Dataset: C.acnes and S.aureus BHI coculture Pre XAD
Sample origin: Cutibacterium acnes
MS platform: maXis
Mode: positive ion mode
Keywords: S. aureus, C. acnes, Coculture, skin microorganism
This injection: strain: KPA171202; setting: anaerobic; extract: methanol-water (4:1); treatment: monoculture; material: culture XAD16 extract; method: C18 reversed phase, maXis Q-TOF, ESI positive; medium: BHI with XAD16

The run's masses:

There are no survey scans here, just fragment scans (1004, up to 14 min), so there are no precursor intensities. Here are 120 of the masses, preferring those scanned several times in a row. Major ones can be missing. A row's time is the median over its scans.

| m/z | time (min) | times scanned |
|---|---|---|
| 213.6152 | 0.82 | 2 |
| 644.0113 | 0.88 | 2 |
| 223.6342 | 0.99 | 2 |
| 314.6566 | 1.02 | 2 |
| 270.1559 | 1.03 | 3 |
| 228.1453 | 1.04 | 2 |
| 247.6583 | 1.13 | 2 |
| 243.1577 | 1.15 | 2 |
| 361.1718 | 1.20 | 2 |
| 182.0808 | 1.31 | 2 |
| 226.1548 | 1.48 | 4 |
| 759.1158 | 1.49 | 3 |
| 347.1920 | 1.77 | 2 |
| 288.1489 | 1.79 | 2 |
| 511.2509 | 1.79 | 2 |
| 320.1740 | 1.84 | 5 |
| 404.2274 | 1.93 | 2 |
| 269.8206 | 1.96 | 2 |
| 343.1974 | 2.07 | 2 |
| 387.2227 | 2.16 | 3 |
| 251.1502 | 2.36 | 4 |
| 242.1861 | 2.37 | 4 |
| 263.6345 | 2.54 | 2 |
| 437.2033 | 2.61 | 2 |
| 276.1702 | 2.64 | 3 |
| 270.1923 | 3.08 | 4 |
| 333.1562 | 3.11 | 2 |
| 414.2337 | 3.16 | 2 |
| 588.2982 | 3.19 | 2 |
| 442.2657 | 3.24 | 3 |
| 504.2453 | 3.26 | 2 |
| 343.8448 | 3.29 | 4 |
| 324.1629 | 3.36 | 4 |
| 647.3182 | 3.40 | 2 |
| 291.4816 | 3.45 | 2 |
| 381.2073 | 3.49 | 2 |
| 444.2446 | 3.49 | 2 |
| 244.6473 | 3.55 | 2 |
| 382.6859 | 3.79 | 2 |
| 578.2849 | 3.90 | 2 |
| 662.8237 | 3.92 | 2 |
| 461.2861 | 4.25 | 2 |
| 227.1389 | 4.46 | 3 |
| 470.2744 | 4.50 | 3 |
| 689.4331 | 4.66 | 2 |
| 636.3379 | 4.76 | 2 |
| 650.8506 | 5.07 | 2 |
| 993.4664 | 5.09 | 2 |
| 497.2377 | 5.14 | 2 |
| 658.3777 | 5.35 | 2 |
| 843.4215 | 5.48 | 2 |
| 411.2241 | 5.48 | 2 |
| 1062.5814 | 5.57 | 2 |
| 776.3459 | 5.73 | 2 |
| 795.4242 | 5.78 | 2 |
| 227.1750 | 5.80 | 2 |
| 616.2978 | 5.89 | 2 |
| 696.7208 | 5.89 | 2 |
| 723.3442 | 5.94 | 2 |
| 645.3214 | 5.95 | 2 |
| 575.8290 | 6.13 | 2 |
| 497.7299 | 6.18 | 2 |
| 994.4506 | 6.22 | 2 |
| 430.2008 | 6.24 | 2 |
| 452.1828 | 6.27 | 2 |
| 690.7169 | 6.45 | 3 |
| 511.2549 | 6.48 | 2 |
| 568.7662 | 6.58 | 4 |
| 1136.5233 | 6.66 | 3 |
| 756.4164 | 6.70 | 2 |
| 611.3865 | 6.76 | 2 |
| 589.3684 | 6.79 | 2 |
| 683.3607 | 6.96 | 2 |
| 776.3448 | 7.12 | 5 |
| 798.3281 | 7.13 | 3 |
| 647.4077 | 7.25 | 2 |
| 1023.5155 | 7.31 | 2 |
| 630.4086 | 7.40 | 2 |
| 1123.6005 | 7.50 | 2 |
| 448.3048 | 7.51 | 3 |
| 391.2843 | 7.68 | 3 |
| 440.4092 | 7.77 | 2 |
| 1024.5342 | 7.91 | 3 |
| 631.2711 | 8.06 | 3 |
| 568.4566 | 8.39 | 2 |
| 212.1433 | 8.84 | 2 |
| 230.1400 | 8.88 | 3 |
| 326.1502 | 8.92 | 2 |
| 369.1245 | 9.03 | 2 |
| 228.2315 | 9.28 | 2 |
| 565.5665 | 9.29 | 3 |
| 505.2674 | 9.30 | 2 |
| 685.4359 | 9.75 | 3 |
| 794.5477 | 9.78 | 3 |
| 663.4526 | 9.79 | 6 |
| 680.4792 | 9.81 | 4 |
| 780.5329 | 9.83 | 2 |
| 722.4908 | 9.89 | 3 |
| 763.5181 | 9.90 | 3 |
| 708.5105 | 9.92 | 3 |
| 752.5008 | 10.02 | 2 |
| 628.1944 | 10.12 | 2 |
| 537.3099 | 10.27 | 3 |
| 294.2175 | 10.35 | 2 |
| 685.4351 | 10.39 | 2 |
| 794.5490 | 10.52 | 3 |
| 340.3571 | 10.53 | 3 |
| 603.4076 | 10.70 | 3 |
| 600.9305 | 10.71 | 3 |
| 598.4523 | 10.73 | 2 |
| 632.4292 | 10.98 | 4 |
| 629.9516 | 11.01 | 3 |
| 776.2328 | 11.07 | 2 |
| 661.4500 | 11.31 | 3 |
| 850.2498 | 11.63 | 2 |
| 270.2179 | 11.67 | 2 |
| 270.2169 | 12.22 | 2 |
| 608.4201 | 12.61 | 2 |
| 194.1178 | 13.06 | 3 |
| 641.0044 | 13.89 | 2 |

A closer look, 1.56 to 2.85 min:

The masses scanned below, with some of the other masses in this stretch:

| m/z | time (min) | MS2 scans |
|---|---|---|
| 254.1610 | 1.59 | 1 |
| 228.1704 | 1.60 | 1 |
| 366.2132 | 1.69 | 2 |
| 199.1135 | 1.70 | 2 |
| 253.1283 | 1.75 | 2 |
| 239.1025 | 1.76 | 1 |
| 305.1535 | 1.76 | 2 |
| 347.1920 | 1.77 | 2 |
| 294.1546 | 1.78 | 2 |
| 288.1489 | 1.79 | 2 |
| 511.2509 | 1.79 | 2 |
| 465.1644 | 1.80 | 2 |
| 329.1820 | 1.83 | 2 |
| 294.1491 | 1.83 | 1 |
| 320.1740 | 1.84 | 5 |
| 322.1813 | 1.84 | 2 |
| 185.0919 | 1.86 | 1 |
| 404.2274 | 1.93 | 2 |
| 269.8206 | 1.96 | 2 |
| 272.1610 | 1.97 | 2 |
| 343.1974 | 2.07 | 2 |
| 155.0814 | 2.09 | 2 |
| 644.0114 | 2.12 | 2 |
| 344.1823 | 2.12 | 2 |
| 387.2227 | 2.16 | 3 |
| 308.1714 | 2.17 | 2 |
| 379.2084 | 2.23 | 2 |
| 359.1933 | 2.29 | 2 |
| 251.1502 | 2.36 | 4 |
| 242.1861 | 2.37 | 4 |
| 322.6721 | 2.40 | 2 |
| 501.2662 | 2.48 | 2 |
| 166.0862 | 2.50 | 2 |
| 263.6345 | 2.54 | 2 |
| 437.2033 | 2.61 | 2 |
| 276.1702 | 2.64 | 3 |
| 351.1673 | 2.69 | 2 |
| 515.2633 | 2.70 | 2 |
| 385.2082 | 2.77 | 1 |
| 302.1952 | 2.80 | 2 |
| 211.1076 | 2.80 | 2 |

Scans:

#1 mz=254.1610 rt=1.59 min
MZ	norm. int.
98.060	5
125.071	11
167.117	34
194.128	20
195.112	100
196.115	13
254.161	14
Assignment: [M+H]+ of C11H19N5O2; a weak lead is Verpacamide A, NC(N)=NCCCC1NC(=O)C2CCCN2C1=O or something close to it. Class: Carboxylic acids and derivatives.
Fragment ions:
- 254.161 C11H20N5O2+ precursor
- 195.112 C10H15N2O2+ (loss of CH5N3)
- 194.128 C10H16N3O+ (loss of CH4N2O)
- 167.117 C9H15N2O+ (loss of C2H5N3O)
- 125.071 C6H9N2O+
- 98.060 C5H8NO+

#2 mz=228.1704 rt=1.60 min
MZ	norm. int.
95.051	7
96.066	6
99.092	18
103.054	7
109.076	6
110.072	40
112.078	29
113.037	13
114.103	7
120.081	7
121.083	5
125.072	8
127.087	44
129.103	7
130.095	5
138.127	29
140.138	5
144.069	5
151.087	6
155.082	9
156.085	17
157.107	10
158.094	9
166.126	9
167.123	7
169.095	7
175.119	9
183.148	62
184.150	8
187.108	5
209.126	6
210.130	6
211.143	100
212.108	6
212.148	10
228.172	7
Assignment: Best ion formula, uncertain: C11H22N3O2+. The call may need more than this one scan.

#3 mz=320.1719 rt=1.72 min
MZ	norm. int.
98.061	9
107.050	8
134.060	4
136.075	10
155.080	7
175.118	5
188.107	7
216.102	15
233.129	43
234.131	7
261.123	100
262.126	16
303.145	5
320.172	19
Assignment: [M+H]+ of C15H21N5O3; a weak lead is N=C(N)NCCCC1NC(=O)C(Cc2ccc(O)cc2)NC1=O or something close to it.
Fragment ions:
- 320.172 C15H22N5O3+ precursor
- 303.145 C15H19N4O3+ (loss of NH3)
- 261.123 C14H17N2O3+ (loss of CH5N3)
- 233.129 C13H17N2O2+ (loss of C2H5N3O)
- 216.102 C13H14NO2+
- 188.107 C12H14NO+
- 136.075 C8H10NO+
- 134.060 C8H8NO+
- 107.050 C7H7O+
- 98.061 C5H8NO+

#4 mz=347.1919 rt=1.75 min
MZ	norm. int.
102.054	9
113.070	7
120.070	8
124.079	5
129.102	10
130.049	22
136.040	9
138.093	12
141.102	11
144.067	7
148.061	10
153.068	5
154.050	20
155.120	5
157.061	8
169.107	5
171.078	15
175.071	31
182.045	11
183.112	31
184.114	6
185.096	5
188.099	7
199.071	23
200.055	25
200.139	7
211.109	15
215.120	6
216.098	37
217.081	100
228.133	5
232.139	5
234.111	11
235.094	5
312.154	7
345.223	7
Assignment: Likely formula C14H26N4O6 ([M+H]+, ion C14H27N4O6+). Class: Polypeptides.
Structure candidates for C14H26N4O6 [M+H]+, most likely first:
- Ile-Asn-Thr, CCC(C)C(N)C(=O)NC(CC(N)=O)C(=O)NC(C(=O)O)C(C)O: 10%
- Leu-Asn-Thr, CC(C)CC(N)C(=O)NC(CC(N)=O)C(=O)NC(C(=O)O)C(C)O: 8%
- not listed: 82%
Fragment ions:
- 312.154 C14H22N3O5+ (loss of H2O + NH3)
- 228.133 C10H18N3O3+
- 216.098 C8H14N3O4+
- 211.109 C10H15N2O3+
- 200.139 C9H18N3O2+
- 200.055 C8H10NO5+
- 199.071 C8H11N2O4+
- 183.112 C9H15N2O2+
- 182.045 C8H8NO4+
- 175.071 C6H11N2O4+
- 157.061 C6H9N2O3+
- 154.050 C7H8NO3+
- 148.061 C5H10NO4+
- 141.102 C7H13N2O+
- 136.040 C7H6NO2+
- 130.049 C5H8NO3+
- 129.102 C6H13N2O+
- 102.054 C4H8NO2+

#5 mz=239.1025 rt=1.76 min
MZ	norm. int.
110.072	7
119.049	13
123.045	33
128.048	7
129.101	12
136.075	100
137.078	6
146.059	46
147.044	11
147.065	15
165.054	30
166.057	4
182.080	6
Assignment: Likely Gly-Tyr, NCC(=O)NC(Cc1ccc(O)cc1)C(=O)O or a close isomer (C11H14N2O4, [M+H]+). Class: Carboxylic acids and derivatives.
Fragment ions:
- 165.054 C9H9O3+ (loss of C2H6N2O)
- 147.044 C9H7O2+ (loss of C2H8N2O2)
- 146.059 C9H8NO+ (loss of C2H7NO3)
- 136.075 C8H10NO+
- 123.045 C7H7O2+
- 119.049 C8H7O+

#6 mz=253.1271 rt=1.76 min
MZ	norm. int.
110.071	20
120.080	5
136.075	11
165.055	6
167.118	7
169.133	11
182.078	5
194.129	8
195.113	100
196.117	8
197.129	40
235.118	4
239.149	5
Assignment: Small ions: 120.080 C8H10N+, 110.071 C5H8N3+. No confident formula. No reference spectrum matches.

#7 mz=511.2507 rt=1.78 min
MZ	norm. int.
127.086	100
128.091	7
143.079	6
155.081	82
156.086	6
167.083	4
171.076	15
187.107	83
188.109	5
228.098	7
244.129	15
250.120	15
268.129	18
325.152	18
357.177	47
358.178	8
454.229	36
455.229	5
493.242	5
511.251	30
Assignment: [M+H]+ of C22H34N6O8; a weak lead is CC(NC(=O)C1CCCN1C(=O)CNC(=O)C1CC(O)CN1C(=O)C1CCCN1C(=O)CN)C(=O)O or something close to it. Class: Polypeptides.
Fragment ions:
- 511.251 C22H35N6O8+ precursor
- 493.242 C22H33N6O7+ (loss of H2O)
- 454.229 C20H32N5O7+ (loss of C2H3NO)
- 357.177 C15H25N4O6+
- 325.152 C14H21N4O5+
- 268.129 C12H18N3O4+
- 244.129 C10H18N3O4+
- 228.098 C9H14N3O4+
- 187.107 C8H15N2O3+
- 171.076 C7H11N2O3+
- 155.081 C7H11N2O2+
- 127.086 C6H11N2O+

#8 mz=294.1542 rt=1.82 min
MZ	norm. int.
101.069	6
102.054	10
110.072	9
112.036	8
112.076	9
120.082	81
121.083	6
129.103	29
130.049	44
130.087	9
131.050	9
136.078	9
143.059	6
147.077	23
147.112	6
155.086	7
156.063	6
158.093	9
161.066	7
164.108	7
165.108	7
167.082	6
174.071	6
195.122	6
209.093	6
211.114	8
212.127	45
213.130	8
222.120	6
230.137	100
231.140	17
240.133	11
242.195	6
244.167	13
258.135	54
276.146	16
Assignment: Composition C12H24NO7+; not identified further. This scan alone may not settle the call.
Fragment ions:
- 276.146 C12H22NO6+ (loss of H2O)
- 258.135 C12H20NO5+ (loss of 2 H2O)
- 230.137 C11H20NO4+ (loss of CH2O2 + H2O)
- 212.127 C11H18NO3+
- 195.122 C8H19O5+ (loss of C4H5NO2)
- 130.087 C6H12NO2+
- 130.049 C5H8NO3+
- 120.082 C8H10N+
- 112.076 C6H10NO+
- 102.054 C4H8NO2+

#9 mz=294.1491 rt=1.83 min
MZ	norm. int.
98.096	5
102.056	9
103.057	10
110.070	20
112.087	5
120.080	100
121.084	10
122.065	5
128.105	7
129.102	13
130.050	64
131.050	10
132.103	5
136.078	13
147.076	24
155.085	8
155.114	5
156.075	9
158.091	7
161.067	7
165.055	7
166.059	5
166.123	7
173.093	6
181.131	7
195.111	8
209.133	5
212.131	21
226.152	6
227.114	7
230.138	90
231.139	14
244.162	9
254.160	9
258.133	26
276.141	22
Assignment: Small ions: 166.123 C10H16NO+, 155.085 C12H11+, 147.076 C5H11N2O3+, 130.050 C5H8NO3+, 120.080 C8H10N+, 112.087 C5H10N3+, 110.070 C5H8N3+, 98.096 C6H12N+. No confident formula. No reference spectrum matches.

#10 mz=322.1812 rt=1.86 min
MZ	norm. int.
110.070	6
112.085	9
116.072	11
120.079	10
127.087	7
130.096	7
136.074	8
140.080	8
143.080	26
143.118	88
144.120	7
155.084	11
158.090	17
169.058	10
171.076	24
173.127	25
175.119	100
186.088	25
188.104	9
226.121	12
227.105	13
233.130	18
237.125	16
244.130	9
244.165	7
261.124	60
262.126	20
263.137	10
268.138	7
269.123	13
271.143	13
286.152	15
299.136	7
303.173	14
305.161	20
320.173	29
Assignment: Small ions: 127.087 C6H11N2O+. No confident formula. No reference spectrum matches.

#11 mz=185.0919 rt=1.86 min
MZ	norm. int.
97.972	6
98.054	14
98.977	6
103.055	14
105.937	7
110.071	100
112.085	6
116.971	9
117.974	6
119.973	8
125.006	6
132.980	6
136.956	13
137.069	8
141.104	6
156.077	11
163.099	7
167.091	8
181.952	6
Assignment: Composition C8H13N2O3+; not identified further. This scan alone may not settle the call.

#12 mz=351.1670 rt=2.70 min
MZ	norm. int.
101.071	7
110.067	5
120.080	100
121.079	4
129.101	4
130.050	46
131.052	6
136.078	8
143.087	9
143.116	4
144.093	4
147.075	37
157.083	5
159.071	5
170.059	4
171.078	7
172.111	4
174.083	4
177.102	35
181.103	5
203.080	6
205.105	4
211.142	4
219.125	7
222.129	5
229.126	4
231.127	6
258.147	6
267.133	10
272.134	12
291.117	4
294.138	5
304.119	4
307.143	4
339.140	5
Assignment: [M+H]+ of C16H22N4O5; a weak lead is Gly-Phe-Gln, NCC(=O)NC(Cc1ccccc1)C(=O)NC(CCC(N)=O)C(=O)O or something close to it.
Fragment ions:
- 267.133 C13H19N2O4+ (loss of C3H4N2O)
- 219.125 C11H15N4O+
- 177.102 C10H13N2O+
- 172.111 C12H14N+
- 170.059 C11H8NO+
- 130.050 C5H8NO3+
- 120.080 C8H10N+
- 101.071 C4H9N2O+

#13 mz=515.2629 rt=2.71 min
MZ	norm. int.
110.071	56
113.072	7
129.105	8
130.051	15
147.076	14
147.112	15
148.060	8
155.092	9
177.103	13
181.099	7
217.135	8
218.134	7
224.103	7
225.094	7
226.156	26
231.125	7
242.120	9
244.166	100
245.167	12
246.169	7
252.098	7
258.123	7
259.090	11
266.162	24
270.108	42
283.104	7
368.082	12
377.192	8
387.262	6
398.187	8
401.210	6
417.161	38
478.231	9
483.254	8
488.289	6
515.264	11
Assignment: Small ions: 155.092 C6H11N4O+, 147.076 C5H11N2O3+. No confident formula. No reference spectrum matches.

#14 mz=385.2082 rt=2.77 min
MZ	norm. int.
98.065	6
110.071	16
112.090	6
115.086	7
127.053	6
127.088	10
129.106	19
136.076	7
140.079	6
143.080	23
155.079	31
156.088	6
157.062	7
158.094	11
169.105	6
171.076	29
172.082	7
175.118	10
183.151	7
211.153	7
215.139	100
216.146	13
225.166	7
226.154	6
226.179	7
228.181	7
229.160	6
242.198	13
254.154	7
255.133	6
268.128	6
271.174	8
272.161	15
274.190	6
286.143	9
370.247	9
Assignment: Best ion formula, uncertain: C17H29N4O6+.
Fragment ions:
- 274.190 C16H24N3O+
- 272.161 C12H22N3O4+
- 268.128 C12H18N3O4+
- 255.133 C12H19N2O4+
- 226.179 C13H24NO2+
- 215.139 C10H19N2O3+
- 171.076 C7H11N2O3+
- 136.076 C8H10NO+
- 110.071 C5H8N3+

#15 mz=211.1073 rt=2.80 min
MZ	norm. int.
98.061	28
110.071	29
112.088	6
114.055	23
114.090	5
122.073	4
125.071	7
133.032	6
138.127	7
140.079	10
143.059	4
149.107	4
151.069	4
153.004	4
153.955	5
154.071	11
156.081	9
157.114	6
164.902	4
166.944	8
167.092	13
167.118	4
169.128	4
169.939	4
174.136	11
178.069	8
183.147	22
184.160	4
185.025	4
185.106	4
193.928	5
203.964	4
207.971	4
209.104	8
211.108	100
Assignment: Best ion formula, uncertain: C10H15N2O3+. This scan alone may not settle the call.

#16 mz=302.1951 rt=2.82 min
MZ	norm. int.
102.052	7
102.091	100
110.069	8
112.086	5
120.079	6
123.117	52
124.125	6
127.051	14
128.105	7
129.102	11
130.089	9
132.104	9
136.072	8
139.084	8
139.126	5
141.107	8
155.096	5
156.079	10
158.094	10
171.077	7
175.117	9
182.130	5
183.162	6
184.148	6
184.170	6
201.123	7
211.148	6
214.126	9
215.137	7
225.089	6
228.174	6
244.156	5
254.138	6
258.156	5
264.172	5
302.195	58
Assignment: Best ion formula, uncertain: C15H28NO5+.
Fragment ions:
- 302.195 C15H28NO5+ precursor
- 254.138 C13H20NO4+
- 184.170 C11H22NO+
- 123.117 C9H15+
- 102.091 C5H12NO+

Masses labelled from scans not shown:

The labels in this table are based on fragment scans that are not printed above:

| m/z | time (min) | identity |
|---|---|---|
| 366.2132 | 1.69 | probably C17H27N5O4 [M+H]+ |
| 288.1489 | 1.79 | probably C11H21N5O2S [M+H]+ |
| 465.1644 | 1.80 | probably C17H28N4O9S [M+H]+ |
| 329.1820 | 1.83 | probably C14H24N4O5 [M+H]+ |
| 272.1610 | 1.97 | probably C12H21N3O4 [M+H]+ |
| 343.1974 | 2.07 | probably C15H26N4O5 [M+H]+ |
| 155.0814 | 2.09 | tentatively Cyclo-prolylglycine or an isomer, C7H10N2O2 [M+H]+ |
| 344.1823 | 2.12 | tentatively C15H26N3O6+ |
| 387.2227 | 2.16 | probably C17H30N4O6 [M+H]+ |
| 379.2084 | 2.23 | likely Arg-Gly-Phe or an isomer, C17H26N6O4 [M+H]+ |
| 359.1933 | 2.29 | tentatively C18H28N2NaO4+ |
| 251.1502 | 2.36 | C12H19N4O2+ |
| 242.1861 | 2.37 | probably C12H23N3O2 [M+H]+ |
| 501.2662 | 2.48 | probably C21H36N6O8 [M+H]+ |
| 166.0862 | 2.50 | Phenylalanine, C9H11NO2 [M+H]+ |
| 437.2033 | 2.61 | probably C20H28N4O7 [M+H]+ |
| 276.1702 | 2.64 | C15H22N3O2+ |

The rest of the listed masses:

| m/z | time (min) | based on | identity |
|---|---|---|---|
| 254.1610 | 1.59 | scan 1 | tentatively Verpacamide A or an isomer, C11H19N5O2 [M+H]+ |
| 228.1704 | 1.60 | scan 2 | tentatively C11H22N3O2+ |
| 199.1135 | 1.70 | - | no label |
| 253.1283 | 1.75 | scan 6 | no label |
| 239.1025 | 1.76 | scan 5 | likely Gly-Tyr or an isomer, C11H14N2O4 [M+H]+ |
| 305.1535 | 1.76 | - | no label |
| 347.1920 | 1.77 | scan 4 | probably C14H26N4O6 [M+H]+ |
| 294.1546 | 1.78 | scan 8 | probably C12H24NO7+ |
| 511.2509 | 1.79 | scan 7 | tentatively CC(NC(=O)C1CCCN1C(=O)CNC(=O)C1CC(O)CN1C(=O)C1CCCN1C(=O)CN)C(=O)O or an isomer, C22H34N6O8 [M+H]+ |
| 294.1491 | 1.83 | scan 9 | no label |
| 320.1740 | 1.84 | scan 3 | tentatively N=C(N)NCCCC1NC(=O)C(Cc2ccc(O)cc2)NC1=O or an isomer, C15H21N5O3 [M+H]+ |
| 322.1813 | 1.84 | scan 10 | no label |
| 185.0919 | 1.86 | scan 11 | probably C8H13N2O3+ |
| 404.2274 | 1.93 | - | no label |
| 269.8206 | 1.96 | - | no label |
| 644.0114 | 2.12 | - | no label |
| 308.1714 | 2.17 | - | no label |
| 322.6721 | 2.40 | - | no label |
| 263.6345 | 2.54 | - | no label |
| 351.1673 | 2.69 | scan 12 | tentatively Gly-Phe-Gln or an isomer, C16H22N4O5 [M+H]+ |
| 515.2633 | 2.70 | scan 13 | no label |
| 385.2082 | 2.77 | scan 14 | tentatively C17H29N4O6+ |
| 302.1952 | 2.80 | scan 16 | tentatively C15H28NO5+ |
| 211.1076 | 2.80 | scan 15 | tentatively C10H15N2O3+ |